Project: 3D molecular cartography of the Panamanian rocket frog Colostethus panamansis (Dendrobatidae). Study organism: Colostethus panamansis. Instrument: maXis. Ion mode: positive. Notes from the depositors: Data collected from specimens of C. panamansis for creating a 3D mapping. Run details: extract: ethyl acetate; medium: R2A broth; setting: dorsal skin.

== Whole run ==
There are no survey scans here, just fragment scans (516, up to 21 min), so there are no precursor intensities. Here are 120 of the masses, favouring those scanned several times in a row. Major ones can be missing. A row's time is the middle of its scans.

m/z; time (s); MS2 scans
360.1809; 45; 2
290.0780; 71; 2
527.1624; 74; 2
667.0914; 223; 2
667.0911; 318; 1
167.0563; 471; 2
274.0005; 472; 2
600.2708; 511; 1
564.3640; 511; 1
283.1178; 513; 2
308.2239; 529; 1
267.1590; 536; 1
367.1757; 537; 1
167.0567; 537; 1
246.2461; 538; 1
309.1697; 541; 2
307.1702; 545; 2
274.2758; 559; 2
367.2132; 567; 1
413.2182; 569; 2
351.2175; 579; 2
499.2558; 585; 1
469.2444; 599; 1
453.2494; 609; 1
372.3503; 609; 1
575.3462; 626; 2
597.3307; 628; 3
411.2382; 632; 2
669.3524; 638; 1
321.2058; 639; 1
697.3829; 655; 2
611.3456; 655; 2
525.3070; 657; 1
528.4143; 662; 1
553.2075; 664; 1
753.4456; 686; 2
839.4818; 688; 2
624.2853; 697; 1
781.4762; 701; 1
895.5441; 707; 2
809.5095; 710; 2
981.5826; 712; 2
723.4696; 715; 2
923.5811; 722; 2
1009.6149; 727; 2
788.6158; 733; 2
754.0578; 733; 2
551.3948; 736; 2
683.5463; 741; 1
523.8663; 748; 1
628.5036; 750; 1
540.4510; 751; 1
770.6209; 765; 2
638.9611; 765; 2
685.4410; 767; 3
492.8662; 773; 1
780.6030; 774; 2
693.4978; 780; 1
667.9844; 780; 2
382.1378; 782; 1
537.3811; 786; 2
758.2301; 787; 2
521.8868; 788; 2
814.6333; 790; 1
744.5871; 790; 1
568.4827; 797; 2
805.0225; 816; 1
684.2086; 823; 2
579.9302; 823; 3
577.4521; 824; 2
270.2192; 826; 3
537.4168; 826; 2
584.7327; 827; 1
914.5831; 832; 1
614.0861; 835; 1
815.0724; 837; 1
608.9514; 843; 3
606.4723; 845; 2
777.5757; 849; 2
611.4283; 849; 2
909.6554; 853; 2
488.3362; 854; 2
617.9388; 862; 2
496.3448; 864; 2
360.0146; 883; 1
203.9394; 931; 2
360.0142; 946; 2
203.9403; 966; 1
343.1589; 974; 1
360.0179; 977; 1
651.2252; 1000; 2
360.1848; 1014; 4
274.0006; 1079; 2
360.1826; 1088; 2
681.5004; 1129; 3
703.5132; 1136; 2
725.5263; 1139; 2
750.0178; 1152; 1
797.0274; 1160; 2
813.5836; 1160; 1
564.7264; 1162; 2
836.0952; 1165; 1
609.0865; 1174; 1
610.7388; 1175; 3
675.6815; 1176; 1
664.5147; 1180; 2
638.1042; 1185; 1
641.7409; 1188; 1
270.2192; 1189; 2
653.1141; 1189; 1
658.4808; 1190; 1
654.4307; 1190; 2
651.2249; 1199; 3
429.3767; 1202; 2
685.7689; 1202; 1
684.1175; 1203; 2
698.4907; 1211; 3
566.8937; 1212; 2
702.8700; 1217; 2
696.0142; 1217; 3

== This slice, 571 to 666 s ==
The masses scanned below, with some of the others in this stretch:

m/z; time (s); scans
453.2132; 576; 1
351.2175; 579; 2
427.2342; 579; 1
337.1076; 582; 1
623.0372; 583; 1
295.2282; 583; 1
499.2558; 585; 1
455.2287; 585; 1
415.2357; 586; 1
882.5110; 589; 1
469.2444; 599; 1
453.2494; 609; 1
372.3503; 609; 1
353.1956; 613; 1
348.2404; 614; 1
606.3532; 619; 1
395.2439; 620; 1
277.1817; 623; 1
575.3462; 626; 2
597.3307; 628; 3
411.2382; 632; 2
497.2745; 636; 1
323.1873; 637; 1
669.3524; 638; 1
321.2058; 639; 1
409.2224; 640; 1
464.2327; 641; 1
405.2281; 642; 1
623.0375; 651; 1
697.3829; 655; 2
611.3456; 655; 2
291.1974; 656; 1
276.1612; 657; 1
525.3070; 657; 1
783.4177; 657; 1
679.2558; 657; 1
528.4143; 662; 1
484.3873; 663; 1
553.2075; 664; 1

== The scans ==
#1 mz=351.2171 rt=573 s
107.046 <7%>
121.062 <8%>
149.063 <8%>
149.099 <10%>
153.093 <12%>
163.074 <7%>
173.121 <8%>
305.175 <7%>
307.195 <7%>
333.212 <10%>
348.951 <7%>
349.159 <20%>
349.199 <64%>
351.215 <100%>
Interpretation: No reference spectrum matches. No formula scored well. Neutral losses: C2H6O to 305.175.

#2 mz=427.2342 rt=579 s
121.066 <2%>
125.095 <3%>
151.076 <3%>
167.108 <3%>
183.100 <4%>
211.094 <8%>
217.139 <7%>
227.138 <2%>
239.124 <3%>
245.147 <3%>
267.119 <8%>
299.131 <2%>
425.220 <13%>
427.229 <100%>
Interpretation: Ion formula probably C20H36NaO8+. This ion alone may not settle the call. Confidence 0.63.

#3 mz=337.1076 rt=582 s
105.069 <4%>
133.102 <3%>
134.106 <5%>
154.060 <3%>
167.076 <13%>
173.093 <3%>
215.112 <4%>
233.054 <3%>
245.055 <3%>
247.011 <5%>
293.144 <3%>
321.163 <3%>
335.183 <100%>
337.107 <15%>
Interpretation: Ion formula probably C18H18NaO5+. This ion alone may not settle the call. Some main peaks are unassigned, so the spectrum may be mixed.

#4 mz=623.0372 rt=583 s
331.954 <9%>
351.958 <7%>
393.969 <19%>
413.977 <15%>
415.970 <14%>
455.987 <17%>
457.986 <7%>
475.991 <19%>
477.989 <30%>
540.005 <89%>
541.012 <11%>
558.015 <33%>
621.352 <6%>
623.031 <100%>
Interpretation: Reads as inorganic or metal-containing ion. This scan alone may not settle the call. Confidence 0.76.

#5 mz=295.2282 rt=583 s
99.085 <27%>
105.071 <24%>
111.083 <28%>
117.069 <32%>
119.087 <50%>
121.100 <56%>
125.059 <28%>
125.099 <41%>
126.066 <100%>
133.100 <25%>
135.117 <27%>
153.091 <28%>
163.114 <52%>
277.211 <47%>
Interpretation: Ion formula probably C18H31O3+. Confidence 0.63.

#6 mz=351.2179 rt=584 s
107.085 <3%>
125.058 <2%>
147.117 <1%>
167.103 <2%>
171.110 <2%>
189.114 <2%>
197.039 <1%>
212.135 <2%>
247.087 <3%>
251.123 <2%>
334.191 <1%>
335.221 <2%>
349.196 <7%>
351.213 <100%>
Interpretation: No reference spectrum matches. No formula scored well. Neutral losses: NH3 to 334.191.

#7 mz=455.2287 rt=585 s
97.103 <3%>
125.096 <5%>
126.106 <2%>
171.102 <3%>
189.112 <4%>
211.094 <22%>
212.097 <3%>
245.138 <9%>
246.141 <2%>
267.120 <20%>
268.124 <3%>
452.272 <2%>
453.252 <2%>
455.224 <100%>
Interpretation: Ion formula probably C21H36NaO9+.

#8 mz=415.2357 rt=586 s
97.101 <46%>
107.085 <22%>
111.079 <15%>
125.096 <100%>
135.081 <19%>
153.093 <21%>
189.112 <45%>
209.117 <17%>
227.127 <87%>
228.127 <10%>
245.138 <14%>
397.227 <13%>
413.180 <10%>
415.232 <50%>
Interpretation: Ion formula probably C21H35O8+. Confidence 0.67.

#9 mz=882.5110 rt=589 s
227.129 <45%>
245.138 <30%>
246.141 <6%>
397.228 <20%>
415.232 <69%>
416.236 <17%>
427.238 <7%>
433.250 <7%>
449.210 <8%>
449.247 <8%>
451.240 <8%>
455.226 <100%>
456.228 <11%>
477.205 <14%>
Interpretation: Ion formula probably C42H76NO18+.

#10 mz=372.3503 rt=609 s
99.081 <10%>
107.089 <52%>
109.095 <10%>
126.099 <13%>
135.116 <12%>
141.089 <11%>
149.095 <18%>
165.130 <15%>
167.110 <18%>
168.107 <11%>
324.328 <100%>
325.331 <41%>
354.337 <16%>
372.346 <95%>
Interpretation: Ion formula probably C22H46NO3+. This scan alone may not settle the call. Confidence 0.81.

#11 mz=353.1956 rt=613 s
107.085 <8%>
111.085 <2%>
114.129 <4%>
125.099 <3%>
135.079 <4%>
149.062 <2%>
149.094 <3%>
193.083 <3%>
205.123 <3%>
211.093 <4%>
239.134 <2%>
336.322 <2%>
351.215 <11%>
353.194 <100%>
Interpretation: Ion formula C17H30NaO6+; adduct and structure open. This ion alone may not settle the call.

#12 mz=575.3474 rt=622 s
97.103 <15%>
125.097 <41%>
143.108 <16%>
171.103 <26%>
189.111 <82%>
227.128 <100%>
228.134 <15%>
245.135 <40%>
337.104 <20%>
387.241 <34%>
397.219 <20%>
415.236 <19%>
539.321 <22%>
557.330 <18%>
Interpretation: C29H51O11+; most likely C29H50O11 as [M+H]+. No structure assigned. Confidence 0.90.

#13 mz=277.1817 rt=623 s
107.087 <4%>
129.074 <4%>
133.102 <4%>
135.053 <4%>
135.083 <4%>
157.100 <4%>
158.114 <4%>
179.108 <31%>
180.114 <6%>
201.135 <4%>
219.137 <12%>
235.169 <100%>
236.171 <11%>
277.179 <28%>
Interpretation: C17H25O3+; most likely C17H24O3 as [M+H]+. No structure assigned. Confidence 0.86.
Candidates for C17H24O3 [M+H]+, with the chance of each:
  (2,6-ditert-butyl-4-formylphenyl) acetate, CC(=O)Oc1c(C(C)(C)C)cc(C=O)cc1C(C)(C)C (0.11)
  something else (0.89)

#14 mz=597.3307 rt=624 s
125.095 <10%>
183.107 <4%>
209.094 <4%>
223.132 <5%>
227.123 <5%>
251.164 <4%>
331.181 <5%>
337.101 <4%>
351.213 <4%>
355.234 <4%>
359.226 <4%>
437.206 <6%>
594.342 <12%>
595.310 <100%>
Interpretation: Elutes with scan 12, and together they fit one molecule, C29H50O11, as [M+H]+ there and [M+Na]+ here. The ion is then C29H50NaO11+.

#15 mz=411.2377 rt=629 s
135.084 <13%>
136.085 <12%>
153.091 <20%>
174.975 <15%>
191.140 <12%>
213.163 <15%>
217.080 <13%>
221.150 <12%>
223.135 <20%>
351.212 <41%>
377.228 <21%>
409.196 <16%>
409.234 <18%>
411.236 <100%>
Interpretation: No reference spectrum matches. No formula scored well.

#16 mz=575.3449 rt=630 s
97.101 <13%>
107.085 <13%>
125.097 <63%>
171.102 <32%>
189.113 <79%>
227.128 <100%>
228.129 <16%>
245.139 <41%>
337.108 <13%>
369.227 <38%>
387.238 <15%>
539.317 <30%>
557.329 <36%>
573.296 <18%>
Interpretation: Ion formula probably C29H51O11+.

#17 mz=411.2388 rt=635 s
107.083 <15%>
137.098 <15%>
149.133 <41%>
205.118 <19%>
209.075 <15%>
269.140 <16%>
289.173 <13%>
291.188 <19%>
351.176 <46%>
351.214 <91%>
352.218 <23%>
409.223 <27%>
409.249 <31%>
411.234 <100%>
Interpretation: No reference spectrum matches. No formula scored well. Neutral losses: C2H4O2 to 351.214.

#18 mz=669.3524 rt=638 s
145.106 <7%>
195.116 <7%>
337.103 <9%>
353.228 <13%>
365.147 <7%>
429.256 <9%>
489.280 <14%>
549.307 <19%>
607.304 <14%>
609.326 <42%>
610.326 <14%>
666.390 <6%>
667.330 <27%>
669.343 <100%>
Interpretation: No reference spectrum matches. No formula scored well. Neutral losses: C2H4O2 to 609.326.

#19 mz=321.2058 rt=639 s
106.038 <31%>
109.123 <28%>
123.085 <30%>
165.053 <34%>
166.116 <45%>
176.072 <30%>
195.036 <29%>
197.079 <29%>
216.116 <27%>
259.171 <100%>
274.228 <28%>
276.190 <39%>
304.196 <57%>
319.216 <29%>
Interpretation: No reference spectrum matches. No formula scored well.

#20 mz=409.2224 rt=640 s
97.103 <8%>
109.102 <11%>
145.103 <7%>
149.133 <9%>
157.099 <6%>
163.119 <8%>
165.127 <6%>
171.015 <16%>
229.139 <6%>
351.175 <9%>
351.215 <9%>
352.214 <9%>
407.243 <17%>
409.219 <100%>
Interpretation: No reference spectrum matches. No formula scored well. Low-mass fragments fit 109.102 C8H13+, 97.103 C7H13+.

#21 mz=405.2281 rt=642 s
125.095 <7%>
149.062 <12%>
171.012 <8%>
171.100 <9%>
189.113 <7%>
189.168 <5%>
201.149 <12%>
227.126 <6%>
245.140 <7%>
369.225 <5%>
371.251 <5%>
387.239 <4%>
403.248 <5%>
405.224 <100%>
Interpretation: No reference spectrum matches. No formula scored well.

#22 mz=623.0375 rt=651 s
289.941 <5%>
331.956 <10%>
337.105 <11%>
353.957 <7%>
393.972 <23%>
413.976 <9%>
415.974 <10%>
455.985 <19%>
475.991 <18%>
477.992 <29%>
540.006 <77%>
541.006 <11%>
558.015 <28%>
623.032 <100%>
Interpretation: Reads as inorganic or metal-containing ion. This scan alone may not settle the call. Confidence 0.69.

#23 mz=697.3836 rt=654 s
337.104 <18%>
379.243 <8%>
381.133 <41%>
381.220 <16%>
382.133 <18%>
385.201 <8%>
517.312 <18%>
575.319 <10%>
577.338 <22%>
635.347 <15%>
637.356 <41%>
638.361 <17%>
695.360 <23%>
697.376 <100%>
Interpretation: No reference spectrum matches. Tentative formulas, best first: C36H57O13+ 0.11.

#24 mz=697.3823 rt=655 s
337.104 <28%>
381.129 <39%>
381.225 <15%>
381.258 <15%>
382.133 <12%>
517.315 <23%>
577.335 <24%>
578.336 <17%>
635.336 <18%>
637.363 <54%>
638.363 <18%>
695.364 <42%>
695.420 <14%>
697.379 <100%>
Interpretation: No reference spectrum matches. No formula scored well. Neutral losses: C2H4O2 to 637.363, C6H12O6 to 517.315.

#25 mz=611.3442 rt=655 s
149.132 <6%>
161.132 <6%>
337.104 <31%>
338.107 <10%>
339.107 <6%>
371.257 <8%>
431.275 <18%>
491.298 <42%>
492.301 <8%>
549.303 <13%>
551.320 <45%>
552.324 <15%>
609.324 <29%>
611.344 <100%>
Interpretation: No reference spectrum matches. No formula scored well. Neutral losses: C2H4O2 to 551.320.

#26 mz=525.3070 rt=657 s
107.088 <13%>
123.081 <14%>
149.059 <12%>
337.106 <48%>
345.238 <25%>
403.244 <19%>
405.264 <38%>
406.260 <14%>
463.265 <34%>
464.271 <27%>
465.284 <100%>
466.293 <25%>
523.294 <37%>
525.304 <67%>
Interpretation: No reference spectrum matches. No formula scored well. Neutral losses: C2H4O2 to 465.284.

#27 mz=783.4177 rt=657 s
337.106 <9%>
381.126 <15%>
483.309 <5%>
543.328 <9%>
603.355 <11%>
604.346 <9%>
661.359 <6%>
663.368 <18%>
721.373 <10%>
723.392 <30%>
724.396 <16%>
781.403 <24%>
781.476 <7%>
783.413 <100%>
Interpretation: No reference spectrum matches. No formula scored well. Neutral losses: C2H4O2 to 723.392, C6H12O6 to 603.355.

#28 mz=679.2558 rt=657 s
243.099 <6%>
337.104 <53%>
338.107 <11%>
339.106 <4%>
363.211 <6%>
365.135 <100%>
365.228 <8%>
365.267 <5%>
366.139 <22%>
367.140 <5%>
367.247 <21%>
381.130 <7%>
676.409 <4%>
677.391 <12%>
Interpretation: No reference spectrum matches. Tentative formulas, best first: C40H39O10+ 0.26.

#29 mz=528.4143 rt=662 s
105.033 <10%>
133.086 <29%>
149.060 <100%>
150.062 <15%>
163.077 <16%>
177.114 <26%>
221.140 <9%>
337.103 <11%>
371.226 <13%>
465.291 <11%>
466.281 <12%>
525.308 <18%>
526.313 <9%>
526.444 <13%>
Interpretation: Ion formula probably C26H58NO9+. This scan alone may not settle the call. Confidence 0.74.
Candidates for C26H54O9 [M+NH4]+, with the chance of each:
  CCCCCCCCCCOCCOCCOCCOCCOCCOCCOCCOCCO (0.28)
  something else (0.72)

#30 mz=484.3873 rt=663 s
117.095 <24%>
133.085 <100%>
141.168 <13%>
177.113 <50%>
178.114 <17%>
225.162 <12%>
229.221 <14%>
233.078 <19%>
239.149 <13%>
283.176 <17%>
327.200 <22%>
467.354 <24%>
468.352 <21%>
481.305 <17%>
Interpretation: Ion formula probably C24H54NO8+. Confidence 0.58.

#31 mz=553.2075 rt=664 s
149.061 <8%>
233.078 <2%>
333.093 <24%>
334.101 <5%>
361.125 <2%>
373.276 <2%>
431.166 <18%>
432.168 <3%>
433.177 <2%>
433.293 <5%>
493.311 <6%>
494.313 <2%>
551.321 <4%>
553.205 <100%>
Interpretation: Ion formula probably C28H34NaO10+. This scan alone may not settle the call. Confidence 0.72.

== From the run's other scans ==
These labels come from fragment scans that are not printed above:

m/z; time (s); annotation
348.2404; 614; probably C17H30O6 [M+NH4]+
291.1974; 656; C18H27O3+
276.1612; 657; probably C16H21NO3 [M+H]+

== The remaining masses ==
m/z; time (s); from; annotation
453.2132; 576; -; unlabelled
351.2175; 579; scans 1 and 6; unlabelled
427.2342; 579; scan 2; tentatively C20H36NaO8+
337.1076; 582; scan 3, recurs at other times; tentatively C18H18NaO5+ (the spectrum may be mixed) (perhaps background, or a peak's tail)
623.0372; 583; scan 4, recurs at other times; probably an inorganic or metal-containing ion (perhaps background, or a peak's tail)
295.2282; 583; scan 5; tentatively C18H31O3+
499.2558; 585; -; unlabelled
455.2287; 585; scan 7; tentatively C21H36NaO9+
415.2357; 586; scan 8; tentatively C21H35O8+
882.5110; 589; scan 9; tentatively C42H76NO18+
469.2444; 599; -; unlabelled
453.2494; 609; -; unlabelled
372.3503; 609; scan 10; tentatively C22H46NO3+
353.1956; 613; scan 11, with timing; probably [M+Na]+ of the molecule that gives 348.2404 (C17H30O6)
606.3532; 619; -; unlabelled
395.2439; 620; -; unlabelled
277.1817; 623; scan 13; probably C17H24O3 [M+H]+
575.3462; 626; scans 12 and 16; probably C29H50O11 [M+H]+
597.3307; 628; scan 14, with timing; probably [M+Na]+ of the molecule that gives 575.3462 (C29H50O11)
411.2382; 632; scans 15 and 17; unlabelled
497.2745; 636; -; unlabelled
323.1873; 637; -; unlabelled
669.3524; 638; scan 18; unlabelled
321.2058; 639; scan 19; unlabelled
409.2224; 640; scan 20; unlabelled
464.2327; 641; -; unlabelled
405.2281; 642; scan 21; unlabelled
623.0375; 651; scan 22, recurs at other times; probably an inorganic or metal-containing ion (perhaps background, or a peak's tail)
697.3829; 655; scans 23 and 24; unlabelled
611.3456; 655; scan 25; unlabelled
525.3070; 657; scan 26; unlabelled
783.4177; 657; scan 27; unlabelled
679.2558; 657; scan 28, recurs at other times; unlabelled (perhaps background, or a peak's tail)
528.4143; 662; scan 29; tentatively C26H58NO9+
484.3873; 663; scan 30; tentatively C24H54NO8+
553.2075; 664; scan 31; tentatively C28H34NaO10+

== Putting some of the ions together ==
- At 614 s, 2 masses probably come from one molecule, C17H30O6: 348.2404 [M+NH4]+ and 353.1956 [M+Na]+.
- At 626 s, 2 masses probably come from one molecule, C29H50O11: 575.3462 [M+H]+ and 597.3307 [M+Na]+.